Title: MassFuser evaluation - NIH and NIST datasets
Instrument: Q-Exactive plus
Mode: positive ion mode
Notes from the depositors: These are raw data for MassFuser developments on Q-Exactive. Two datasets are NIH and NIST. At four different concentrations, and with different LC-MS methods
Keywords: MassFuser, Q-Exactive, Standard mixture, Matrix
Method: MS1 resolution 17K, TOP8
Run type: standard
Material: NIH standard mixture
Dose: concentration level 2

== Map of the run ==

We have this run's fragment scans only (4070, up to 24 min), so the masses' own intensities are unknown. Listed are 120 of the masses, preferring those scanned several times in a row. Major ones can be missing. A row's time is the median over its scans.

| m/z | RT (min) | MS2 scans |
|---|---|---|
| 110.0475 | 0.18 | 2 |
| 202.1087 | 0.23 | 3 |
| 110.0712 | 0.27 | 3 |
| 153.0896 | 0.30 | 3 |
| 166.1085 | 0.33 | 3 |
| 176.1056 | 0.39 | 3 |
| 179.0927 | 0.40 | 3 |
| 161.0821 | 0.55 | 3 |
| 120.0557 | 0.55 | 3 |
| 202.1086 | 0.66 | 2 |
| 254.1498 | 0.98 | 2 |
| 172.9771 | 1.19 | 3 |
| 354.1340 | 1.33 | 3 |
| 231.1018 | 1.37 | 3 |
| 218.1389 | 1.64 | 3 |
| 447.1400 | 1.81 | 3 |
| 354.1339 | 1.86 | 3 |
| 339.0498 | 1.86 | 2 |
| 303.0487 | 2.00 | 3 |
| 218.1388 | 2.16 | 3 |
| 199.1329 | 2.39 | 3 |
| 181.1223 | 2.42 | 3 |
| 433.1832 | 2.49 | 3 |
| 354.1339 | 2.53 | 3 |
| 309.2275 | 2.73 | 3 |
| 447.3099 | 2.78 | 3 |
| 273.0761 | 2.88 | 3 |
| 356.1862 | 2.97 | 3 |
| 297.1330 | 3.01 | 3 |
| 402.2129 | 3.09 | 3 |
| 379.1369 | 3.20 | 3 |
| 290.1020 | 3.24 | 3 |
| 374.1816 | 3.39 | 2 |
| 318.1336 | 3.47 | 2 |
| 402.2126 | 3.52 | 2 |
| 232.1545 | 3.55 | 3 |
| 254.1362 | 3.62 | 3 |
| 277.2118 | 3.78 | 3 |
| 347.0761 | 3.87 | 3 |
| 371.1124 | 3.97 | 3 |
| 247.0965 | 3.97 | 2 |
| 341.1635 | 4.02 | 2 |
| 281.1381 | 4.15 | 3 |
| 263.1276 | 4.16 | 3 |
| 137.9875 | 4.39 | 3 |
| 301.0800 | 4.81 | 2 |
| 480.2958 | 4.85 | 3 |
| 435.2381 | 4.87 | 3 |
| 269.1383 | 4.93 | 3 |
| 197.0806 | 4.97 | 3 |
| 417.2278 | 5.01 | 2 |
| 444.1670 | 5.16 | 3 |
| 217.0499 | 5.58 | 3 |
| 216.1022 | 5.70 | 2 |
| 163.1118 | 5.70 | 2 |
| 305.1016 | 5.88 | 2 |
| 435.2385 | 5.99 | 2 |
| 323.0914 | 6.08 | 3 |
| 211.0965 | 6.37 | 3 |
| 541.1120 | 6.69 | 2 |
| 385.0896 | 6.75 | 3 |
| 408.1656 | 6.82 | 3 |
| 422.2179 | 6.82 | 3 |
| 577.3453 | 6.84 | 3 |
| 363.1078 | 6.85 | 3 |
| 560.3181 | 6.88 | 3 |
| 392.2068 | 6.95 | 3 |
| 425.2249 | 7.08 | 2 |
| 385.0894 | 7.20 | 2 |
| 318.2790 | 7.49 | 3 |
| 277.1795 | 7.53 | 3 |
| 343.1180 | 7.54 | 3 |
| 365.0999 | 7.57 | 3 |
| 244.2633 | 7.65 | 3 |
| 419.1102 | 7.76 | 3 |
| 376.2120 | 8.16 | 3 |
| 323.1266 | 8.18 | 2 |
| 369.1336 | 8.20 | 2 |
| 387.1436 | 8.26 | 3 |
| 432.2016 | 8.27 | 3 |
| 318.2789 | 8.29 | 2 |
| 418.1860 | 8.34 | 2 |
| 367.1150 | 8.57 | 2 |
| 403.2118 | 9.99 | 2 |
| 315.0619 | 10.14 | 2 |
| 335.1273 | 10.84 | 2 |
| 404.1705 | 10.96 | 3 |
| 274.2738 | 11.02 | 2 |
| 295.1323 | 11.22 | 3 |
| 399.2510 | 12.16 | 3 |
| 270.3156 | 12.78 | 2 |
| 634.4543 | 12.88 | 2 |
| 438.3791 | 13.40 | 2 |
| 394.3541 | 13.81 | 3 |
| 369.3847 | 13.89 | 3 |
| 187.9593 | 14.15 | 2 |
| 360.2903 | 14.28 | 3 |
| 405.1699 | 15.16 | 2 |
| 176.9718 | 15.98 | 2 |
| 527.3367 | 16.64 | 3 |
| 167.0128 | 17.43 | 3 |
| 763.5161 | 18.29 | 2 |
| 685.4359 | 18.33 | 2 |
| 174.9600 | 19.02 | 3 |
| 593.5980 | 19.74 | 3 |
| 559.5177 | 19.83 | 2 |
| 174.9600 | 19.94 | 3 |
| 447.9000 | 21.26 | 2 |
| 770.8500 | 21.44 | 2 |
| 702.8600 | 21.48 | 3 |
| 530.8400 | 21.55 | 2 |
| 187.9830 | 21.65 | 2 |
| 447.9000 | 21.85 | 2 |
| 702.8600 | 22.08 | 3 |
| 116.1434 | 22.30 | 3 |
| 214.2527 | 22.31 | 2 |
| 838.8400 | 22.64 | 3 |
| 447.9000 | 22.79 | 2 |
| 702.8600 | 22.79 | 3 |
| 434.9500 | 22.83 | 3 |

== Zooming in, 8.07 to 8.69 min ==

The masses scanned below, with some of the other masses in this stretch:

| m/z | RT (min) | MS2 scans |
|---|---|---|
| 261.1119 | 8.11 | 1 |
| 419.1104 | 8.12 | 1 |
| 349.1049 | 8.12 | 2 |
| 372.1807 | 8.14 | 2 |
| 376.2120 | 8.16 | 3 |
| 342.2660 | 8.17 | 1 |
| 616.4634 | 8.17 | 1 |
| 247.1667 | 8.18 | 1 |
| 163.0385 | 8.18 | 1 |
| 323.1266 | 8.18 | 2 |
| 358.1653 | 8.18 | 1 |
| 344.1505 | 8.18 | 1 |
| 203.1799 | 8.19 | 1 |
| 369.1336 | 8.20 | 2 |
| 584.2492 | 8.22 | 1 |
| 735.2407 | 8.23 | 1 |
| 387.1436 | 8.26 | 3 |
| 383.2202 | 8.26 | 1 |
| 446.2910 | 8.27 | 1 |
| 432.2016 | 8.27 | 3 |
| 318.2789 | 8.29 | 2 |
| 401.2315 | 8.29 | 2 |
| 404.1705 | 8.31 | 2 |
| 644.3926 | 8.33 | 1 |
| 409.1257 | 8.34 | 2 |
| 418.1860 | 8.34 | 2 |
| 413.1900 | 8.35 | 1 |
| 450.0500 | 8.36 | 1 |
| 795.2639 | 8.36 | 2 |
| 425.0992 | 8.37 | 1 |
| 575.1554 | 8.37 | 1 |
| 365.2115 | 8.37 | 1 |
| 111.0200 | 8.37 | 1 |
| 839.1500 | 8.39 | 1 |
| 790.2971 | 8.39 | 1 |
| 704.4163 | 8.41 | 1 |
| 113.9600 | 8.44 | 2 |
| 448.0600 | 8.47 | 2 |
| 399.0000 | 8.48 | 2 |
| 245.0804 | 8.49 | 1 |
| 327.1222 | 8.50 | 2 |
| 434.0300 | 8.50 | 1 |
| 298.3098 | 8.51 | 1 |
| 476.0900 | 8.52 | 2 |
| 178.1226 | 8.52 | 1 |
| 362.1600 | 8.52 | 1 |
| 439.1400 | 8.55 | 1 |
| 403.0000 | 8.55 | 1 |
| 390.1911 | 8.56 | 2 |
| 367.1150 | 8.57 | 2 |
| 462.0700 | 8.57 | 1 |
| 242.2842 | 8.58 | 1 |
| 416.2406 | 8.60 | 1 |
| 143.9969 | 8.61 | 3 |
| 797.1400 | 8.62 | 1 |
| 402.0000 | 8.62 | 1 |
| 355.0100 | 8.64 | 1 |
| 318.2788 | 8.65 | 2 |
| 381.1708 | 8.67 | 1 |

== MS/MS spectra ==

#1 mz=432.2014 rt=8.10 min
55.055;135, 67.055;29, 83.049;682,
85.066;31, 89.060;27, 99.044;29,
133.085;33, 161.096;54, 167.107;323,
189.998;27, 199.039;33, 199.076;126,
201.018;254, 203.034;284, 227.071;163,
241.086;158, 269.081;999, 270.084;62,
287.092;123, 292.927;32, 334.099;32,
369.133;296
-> C23H30NO7+; most likely C23H26O7 as [M+NH4]+. No structure assigned. Likely class: Coumarins and derivatives.
Chance of each structure for C23H26O7 [M+NH4]+:
CC=C(C)C(=O)OC(COc1c2occc2cc2ccc(=O)oc12)C(C)(C)OCC (in silico) (0.17)
not listed (0.83)
Peak formulas, by exact mass:
m/z 369.133 C21H21O6+
m/z 287.092 C16H15O5+
m/z 269.081 C16H13O4+
m/z 241.086 C15H13O3+
m/z 227.071 C14H11O3+
m/z 203.034 C11H7O4+
m/z 199.076 C13H11O2+
m/z 167.107 C10H15O2+
m/z 161.096 C11H13O+
m/z 83.049 C5H7O+
m/z 55.055 C4H7+

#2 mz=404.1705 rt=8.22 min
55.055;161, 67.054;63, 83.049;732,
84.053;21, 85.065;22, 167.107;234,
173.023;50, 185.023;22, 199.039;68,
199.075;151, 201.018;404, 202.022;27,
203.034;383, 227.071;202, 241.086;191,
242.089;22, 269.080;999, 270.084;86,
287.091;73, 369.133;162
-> [M+NH4]+ of [3-hydroxy-3-methyl-1-(7-oxofuro[3,2-g]chromen-9-yl)oxybutan-2-yl] (Z)-2-methylbut-2-enoate (C21H22O7); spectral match. CC=C(C)C(=O)OC(COc1c2occc2cc2ccc(=O)oc12)C(C)(C)O Ambiguous: [3-hydroxy-2-methyl-4-(7-oxofuro[3,2-g]chromen-9-yl)oxybutan-2-yl] (Z)-2-methylbut-2-enoate (CC=C(C)C(=O)OC(C)(C)C(O)COc1c2occc2cc2ccc(=O)oc12) fits too.
Peak formulas, by exact mass:
m/z 369.133 C21H21O6+ loss of H2O + NH3
m/z 287.091 C16H15O5+
m/z 269.080 C16H13O4+
m/z 241.086 C15H13O3+
m/z 227.071 C14H11O3+
m/z 203.034 C11H7O4+
m/z 199.075 C13H11O2+
m/z 199.039 C12H7O3+
m/z 167.107 C10H15O2+
m/z 85.065 C5H9O+
m/z 83.049 C5H7O+
m/z 67.054 C5H7+
m/z 55.055 C4H7+

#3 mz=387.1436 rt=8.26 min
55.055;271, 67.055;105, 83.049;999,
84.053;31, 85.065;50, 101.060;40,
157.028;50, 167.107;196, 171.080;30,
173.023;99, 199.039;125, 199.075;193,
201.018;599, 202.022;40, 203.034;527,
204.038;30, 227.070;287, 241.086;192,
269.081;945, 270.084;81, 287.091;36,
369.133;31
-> Comes out with scan 2, and the two masses fit one molecule, C21H22O7, as [M+NH4]+ there and [M+H]+ here. From this scan alone: [M+H]+ of C21H22O7: CC=C(C)C(=O)OC(COc1c2occc2cc2ccc(=O)oc12)C(C)(C)O, or an isomer much like it. Likely class: Coumarins and derivatives.
Chance of each structure for C21H22O7 [M+H]+:
CC=C(C)C(=O)OC(COc1c2occc2cc2ccc(=O)oc12)C(C)(C)O (0.27)
Heraclenol 2'-O-senecioate, CC(C)=CC(=O)OC(COc1c2occc2cc2ccc(=O)oc12)C(C)(C)O (0.16)
CC=C(C)C(=O)OC(C)(C)C(O)COc1c2occc2cc2ccc(=O)oc12 (0.06)
not listed (0.51)
Peak formulas, by exact mass:
m/z 269.081 C16H13O4+
m/z 241.086 C15H13O3+
m/z 227.070 C14H11O3+
m/z 203.034 C11H7O4+
m/z 199.075 C13H11O2+
m/z 199.039 C12H7O3+
m/z 167.107 C10H15O2+
m/z 101.060 C5H9O2+
m/z 85.065 C5H9O+
m/z 83.049 C5H7O+
m/z 67.055 C5H7+
m/z 55.055 C4H7+

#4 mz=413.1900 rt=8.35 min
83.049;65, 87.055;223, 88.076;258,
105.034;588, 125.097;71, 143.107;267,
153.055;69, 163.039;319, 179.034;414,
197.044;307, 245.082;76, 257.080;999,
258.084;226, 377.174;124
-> Low-mass fragments fit 153.055 C8H9O3+, 143.107 C8H15O2+, 125.097 C8H13O+, 88.076 C4H10NO+, 87.055 C3H7N2O+.

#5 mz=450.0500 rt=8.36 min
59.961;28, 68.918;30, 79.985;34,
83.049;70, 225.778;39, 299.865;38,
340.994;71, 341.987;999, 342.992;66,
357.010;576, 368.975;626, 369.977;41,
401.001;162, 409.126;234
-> Low-mass fragments fit 83.049 C5H7O+.

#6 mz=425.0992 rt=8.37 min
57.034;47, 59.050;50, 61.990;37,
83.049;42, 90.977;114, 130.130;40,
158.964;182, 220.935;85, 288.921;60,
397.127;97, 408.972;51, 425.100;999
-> Appears at about the same time as scan 2, and together they fit one molecule, C21H22O7, as [M+NH4]+ there and [M+K]+ here. That would make the ion C21H22KO7+.

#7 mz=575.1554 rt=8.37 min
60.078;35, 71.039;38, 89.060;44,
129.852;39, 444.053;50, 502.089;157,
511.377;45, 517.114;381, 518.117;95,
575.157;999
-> C31H27O11+; most likely C31H26O11 as [M+H]+. No structure assigned. This scan alone may not settle the call.
Chance of each structure for C31H26O11 [M+H]+:
Aurasperone F, COc1cc(OC)c2c(O)c3c(=O)cc(C)oc3c(-c3c(O)cc4cc5c(c(O)c4c3OC)C(=O)CC(C)(O)O5)c2c1 (0.16)
COc1cc(OC)c2c(O)c3c(c(-c4c(O)cc5cc(O)c6c(=O)cc(C)oc6c5c4OC)c2c1)OC(C)(O)CC3=O (0.08)
Nigerasperone C, COc1cc(OC)c2c(O)c3c(c(-c4c(OC)c5c(O)c6c(O)cc(C)oc6cc5cc4=O)c2c1)OC(C)(O)CC3=O (0.05)
not listed (0.71)
Peak formulas, by exact mass:
m/z 575.157 precursor
m/z 517.114 C28H21O10+ loss of C3H6O
m/z 502.089 C27H18O10+•
m/z 89.060 C4H9O2+

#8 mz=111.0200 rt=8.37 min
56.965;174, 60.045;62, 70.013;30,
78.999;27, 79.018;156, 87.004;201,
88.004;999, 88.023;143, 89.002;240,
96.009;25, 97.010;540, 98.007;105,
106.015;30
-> Not annotated.

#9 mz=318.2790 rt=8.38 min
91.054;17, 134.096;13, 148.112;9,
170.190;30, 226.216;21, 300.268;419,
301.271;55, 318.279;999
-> [M+H]+ of C21H35NO. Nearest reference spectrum Preussin, C(CC)CCCCCCC1CC(O)C(Cc2ccccc2)N1C; the fit is partial, so an isomer is as likely. Belongs to Organic nitrogen compounds / Organonitrogen compounds.
Peak formulas, by exact mass:
m/z 318.279 precursor
m/z 300.268 C21H34N+ loss of H2O
m/z 226.216 C14H28NO+ loss of C7H8
m/z 170.190 C11H24N+
m/z 148.112 C10H14N+
m/z 134.096 C9H12N+
m/z 91.054 C7H7+

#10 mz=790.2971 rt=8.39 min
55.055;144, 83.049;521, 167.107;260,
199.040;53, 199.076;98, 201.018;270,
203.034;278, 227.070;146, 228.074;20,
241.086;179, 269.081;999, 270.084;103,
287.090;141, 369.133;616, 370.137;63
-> Low-mass fragments fit 83.049 C5H7O+, 55.055 C4H7+.

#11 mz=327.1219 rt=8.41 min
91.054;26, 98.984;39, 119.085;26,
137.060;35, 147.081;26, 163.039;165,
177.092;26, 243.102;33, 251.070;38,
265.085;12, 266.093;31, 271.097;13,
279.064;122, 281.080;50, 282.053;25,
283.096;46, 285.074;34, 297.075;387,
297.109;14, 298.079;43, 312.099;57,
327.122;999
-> The ion is C19H19O5+. Possibly formed in the source.
Peak formulas, by exact mass:
m/z 327.122 precursor
m/z 312.099 C18H16O5+•
m/z 297.075 C17H13O5+ loss of C2H6
m/z 283.096 C17H15O4+ loss of C2H4O
m/z 281.080 C17H13O4+ loss of C2H6O
m/z 279.064 C17H11O4+
m/z 251.070 C16H11O3+ loss of C3H8O2
m/z 243.102 C15H15O3+ loss of C4H4O2
m/z 177.092 C11H13O2+
m/z 163.039 C9H7O3+
m/z 147.081 C10H11O+
m/z 137.060 C8H9O2+
m/z 119.085 C9H11+
m/z 91.054 C7H7+

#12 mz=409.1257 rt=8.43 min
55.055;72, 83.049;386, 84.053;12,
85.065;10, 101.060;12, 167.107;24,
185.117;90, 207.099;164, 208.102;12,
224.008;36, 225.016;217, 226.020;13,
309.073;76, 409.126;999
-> This mass peaks at the same time as that of scan 2, and the two masses fit one molecule, C21H22O7, as [M+NH4]+ there and [M+Na]+ here. That would make the ion C21H22NaO7+.
Peak formulas, by exact mass:
m/z 409.126 precursor
m/z 309.073 C16H14NaO5+
m/z 225.016 C11H6NaO4+
m/z 207.099 C10H16NaO3+
m/z 185.117 C10H17O3+
m/z 167.107 C10H15O2+
m/z 83.049 C5H7O+
m/z 55.055 C4H7+

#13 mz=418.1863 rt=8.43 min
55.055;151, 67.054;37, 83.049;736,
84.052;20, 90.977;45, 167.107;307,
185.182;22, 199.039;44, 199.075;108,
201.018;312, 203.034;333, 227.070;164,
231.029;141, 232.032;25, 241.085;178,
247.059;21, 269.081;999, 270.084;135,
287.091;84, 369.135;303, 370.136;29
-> C22H28NO7+; most likely C22H24O7 as [M+NH4]+. No structure assigned. Likely class: Coumarins and derivatives.
Chance of each structure for C22H24O7 [M+NH4]+:
CC=C(C)C(=O)OC(COc1c2occc2cc2ccc(=O)oc12)C(C)(C)OC (in silico) (0.17)
not listed (0.83)
Peak formulas, by exact mass:
m/z 369.135 C21H21O6+
m/z 287.091 C16H15O5+
m/z 269.081 C16H13O4+
m/z 241.085 C15H13O3+
m/z 231.029 C12H7O5+
m/z 227.070 C14H11O3+
m/z 203.034 C11H7O4+
m/z 199.075 C13H11O2+
m/z 199.039 C12H7O3+
m/z 167.107 C10H15O2+
m/z 83.049 C5H7O+
m/z 55.055 C4H7+

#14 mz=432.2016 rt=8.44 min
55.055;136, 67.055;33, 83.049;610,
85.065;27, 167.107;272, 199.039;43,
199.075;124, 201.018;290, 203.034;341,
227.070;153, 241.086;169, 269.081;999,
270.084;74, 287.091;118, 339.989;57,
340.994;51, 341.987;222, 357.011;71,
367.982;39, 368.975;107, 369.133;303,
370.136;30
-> C23H30NO7+; most likely C23H26O7 as [M+NH4]+. No structure assigned. Likely class: Coumarins and derivatives.
Chance of each structure for C23H26O7 [M+NH4]+:
CC=C(C)C(=O)OC(COc1c2occc2cc2ccc(=O)oc12)C(C)(C)OCC (in silico) (0.17)
not listed (0.83)
Peak formulas, by exact mass:
m/z 369.133 C21H21O6+
m/z 287.091 C16H15O5+
m/z 269.081 C16H13O4+
m/z 241.086 C15H13O3+
m/z 227.070 C14H11O3+
m/z 203.034 C11H7O4+
m/z 199.075 C13H11O2+
m/z 199.039 C12H7O3+
m/z 167.107 C10H15O2+
m/z 83.049 C5H7O+
m/z 55.055 C4H7+

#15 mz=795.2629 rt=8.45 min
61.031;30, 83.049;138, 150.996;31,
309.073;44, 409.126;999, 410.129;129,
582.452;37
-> This mass peaks at the same time as that of scan 2, and the two masses fit one molecule, C21H22O7, as [M+NH4]+ there and [2M+Na]+ here. The ion is then C42H44NaO14+.
Peak formulas, by exact mass:
m/z 309.073 C16H14NaO5+
m/z 83.049 C5H7O+

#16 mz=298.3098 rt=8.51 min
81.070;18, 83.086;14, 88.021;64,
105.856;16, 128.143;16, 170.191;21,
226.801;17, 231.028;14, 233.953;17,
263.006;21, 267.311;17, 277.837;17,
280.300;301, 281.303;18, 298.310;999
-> Tentative composition C19H40NO+.
Peak formulas, by exact mass:
m/z 298.310 precursor
m/z 280.300 C19H38N+ loss of H2O
m/z 170.191 C11H24N+
m/z 128.143 C8H18N+
m/z 83.086 C6H11+
m/z 81.070 C6H9+

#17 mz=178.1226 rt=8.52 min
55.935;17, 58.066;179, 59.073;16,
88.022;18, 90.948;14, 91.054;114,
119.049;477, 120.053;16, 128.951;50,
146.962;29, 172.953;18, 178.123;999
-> The ion is C11H16NO+.
Chance of each structure for C11H16NO [M]+:
(3-formylphenyl)methyl-trimethylazanium, C[N+](C)(C)Cc1cccc(C=O)c1 (0.34)
(2-formylphenyl)methyl-trimethylazanium, C[N+](C)(C)Cc1ccccc1C=O (0.27)
trimethyl(phenacyl)azanium, C[N+](C)(C)CC(=O)c1ccccc1 (0.16)
(4-formylphenyl)methyl-trimethylazanium, C[N+](C)(C)Cc1ccc(C=O)cc1 (0.04)
not listed (0.19)
Peak formulas, by exact mass:
m/z 178.123 precursor
m/z 119.049 C8H7O+ loss of C3H9N
m/z 91.054 C7H7+ loss of C4H9NO
m/z 58.066 C3H8N+

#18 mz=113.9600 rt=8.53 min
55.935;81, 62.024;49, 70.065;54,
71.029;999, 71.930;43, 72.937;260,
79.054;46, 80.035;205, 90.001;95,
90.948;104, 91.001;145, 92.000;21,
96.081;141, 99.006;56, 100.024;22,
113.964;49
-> No annotation.

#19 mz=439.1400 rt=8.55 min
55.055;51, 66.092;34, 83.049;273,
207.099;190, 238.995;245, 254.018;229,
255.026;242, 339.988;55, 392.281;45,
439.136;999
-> Ranked ion formulas (unconfirmed): C21H25N2NaO5P+ 0.17. Low-mass fragments fit 83.049 C5H7O+, 55.055 C4H7+.

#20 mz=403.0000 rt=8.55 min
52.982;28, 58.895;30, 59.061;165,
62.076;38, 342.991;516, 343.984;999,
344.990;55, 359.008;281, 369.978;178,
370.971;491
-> Likely inorganic or metal-containing ion.

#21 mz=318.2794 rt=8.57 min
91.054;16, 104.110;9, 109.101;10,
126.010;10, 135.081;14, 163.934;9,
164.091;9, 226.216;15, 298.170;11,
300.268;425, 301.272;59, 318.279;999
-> The ion is C21H36NO+.
Peak formulas, by exact mass:
m/z 318.279 precursor
m/z 300.268 C21H34N+ loss of H2O

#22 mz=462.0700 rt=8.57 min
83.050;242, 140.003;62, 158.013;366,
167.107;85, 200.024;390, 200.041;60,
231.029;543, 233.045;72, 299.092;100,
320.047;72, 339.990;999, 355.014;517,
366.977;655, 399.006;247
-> Low-mass fragments fit 167.107 C10H15O2+, 83.050 C5H7O+.

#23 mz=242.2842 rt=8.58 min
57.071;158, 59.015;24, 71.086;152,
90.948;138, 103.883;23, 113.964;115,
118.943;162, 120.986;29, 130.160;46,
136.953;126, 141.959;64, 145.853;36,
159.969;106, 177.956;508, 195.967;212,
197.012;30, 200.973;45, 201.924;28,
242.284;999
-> The ion is C16H36N+. Much of the strong signal is not assigned to this ion.

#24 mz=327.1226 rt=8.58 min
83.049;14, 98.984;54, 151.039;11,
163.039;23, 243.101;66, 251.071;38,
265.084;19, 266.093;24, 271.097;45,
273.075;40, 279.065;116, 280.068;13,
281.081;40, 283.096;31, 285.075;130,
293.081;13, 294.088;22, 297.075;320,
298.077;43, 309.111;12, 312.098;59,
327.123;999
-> The ion is C19H19O5+.
Peak formulas, by exact mass:
m/z 327.123 precursor
m/z 312.098 C18H16O5+•
m/z 297.075 C17H13O5+ loss of C2H6
m/z 293.081 C18H13O4+
m/z 285.075 C16H13O5+ loss of C3H6
m/z 283.096 C17H15O4+ loss of C2H4O
m/z 281.081 C17H13O4+ loss of C2H6O
m/z 279.065 C17H11O4+
m/z 273.075 C15H13O5+ loss of C4H6
m/z 271.097 C16H15O4+ loss of C3H4O
m/z 251.071 C16H11O3+ loss of C3H8O2
m/z 243.101 C15H15O3+ loss of C4H4O2
m/z 163.039 C9H7O3+
m/z 83.049 C5H7O+

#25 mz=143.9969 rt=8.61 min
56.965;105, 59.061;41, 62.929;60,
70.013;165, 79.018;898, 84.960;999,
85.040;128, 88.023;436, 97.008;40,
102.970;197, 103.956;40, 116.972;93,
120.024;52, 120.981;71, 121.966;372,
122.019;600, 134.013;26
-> Low-mass fragments fit 79.018 C5H3O+.

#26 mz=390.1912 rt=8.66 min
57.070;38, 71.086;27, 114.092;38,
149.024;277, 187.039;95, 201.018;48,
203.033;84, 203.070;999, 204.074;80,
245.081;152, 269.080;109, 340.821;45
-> The ion is C21H28NO6+.
Peak formulas, by exact mass:
m/z 245.081 C14H13O4+
m/z 203.070 C12H11O3+
m/z 203.033 C11H7O4+
m/z 187.039 C11H7O3+
m/z 149.024 C8H5O3+

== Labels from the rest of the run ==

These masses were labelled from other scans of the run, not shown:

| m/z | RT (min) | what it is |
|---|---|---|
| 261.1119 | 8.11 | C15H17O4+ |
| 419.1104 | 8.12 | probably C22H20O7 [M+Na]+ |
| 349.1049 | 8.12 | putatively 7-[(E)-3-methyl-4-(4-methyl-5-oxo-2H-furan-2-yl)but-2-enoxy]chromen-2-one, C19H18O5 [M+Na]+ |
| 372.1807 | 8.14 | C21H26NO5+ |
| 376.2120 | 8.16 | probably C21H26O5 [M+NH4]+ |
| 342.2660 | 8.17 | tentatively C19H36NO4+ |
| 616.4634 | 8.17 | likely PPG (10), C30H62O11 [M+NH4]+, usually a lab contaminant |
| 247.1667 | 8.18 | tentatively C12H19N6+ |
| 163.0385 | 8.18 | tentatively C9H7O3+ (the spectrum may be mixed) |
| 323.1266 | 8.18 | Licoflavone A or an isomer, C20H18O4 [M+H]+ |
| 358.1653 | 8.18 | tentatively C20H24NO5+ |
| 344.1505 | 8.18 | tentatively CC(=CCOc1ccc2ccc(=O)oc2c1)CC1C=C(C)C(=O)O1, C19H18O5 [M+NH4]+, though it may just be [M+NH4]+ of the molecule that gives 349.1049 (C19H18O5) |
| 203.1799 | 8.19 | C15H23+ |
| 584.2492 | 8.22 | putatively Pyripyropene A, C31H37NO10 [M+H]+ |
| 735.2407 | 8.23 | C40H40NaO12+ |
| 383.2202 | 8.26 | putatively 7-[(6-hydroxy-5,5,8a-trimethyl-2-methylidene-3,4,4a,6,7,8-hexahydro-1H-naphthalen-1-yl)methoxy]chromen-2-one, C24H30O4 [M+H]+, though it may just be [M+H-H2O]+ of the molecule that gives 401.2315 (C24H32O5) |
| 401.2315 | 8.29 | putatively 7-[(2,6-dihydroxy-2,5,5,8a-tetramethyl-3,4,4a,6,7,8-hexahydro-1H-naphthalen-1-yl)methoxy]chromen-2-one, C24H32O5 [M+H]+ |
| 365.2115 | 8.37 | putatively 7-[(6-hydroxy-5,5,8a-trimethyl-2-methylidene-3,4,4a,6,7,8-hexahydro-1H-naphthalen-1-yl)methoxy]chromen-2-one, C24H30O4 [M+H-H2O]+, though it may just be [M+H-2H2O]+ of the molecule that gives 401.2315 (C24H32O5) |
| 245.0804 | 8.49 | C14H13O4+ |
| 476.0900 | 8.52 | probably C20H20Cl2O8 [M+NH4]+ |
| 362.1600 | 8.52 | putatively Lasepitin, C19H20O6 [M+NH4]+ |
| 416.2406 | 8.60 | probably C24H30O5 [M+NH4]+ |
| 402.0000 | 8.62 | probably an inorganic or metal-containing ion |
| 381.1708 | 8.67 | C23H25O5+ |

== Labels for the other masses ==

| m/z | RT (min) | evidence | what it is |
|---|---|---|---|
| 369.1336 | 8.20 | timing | probably [M+H-H2O]+ of the molecule that gives 387.1436 (C21H22O7) |
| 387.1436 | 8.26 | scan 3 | CC=C(C)C(=O)OC(COc1c2occc2cc2ccc(=O)oc12)C(C)(C)O or an isomer, C21H22O7 [M+H]+ |
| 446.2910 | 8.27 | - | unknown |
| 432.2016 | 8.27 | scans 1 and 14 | probably C23H26O7 [M+NH4]+ |
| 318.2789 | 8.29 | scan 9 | tentatively Preussin or an isomer, C21H35NO [M+H]+ |
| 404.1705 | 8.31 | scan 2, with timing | putatively [3-hydroxy-3-methyl-1-(7-oxofuro[3,2-g]chromen-9-yl)oxybutan-2-yl] (Z)-2-methylbut-2-enoate or an isomer, C21H22O7 [M+NH4]+, though it may just be [M+NH4]+ of the molecule that gives 387.1436 (C21H22O7) |
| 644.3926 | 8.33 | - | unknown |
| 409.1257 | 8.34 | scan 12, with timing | probably [M+Na]+ of the molecule that gives 387.1436 (C21H22O7) |
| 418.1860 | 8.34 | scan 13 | probably C22H24O7 [M+NH4]+ |
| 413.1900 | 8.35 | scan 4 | unknown |
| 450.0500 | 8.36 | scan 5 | unknown |
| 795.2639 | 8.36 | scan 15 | C42H44NaO14+ |
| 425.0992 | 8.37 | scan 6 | tentatively C21H22KO7+ |
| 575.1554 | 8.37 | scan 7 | probably C31H26O11 [M+H]+ |
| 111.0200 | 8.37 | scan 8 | unknown |
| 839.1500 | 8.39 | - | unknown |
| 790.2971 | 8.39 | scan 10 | unknown |
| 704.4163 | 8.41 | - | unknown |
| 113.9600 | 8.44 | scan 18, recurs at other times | unknown (perhaps background, or a peak's tail) |
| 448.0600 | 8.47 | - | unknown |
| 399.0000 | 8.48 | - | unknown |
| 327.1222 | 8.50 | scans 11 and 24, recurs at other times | C19H19O5+ (perhaps background, or a peak's tail) |
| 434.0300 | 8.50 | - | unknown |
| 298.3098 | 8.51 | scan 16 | tentatively C19H40NO+ |
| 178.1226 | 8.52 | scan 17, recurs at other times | C11H16NO+ (perhaps background, or a peak's tail) |
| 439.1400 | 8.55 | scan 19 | unknown |
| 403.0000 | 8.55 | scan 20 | probably an inorganic or metal-containing ion |
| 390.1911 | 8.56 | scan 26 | C21H28NO6+ |
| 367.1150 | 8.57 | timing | probably [M+Na]+ of the molecule that gives 362.1600 (putatively Lasepitin) |
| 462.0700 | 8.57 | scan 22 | unknown |
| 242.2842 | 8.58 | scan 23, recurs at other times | probably C16H36N+ (the spectrum may be mixed) (perhaps background, or a peak's tail) |
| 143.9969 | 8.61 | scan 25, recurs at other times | unknown (perhaps background, or a peak's tail) |
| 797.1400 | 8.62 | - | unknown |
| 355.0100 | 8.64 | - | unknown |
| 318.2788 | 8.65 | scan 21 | C21H36NO+ |

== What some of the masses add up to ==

- At 8.26 min, 3 masses probably come from one molecule, CC=C(C)C(=O)OC(COc1c2occc2cc2ccc(=O)oc12)C(C)(C)O or an isomer (C21H22O7): 387.1436 [M+H]+, 409.1257 [M+Na]+ and 369.1336 [M+H-H2O]+.
- At 8.52 min, 2 masses probably come from one molecule, putatively Lasepitin (C19H20O6): 362.1600 [M+NH4]+ and 367.1150 [M+Na]+.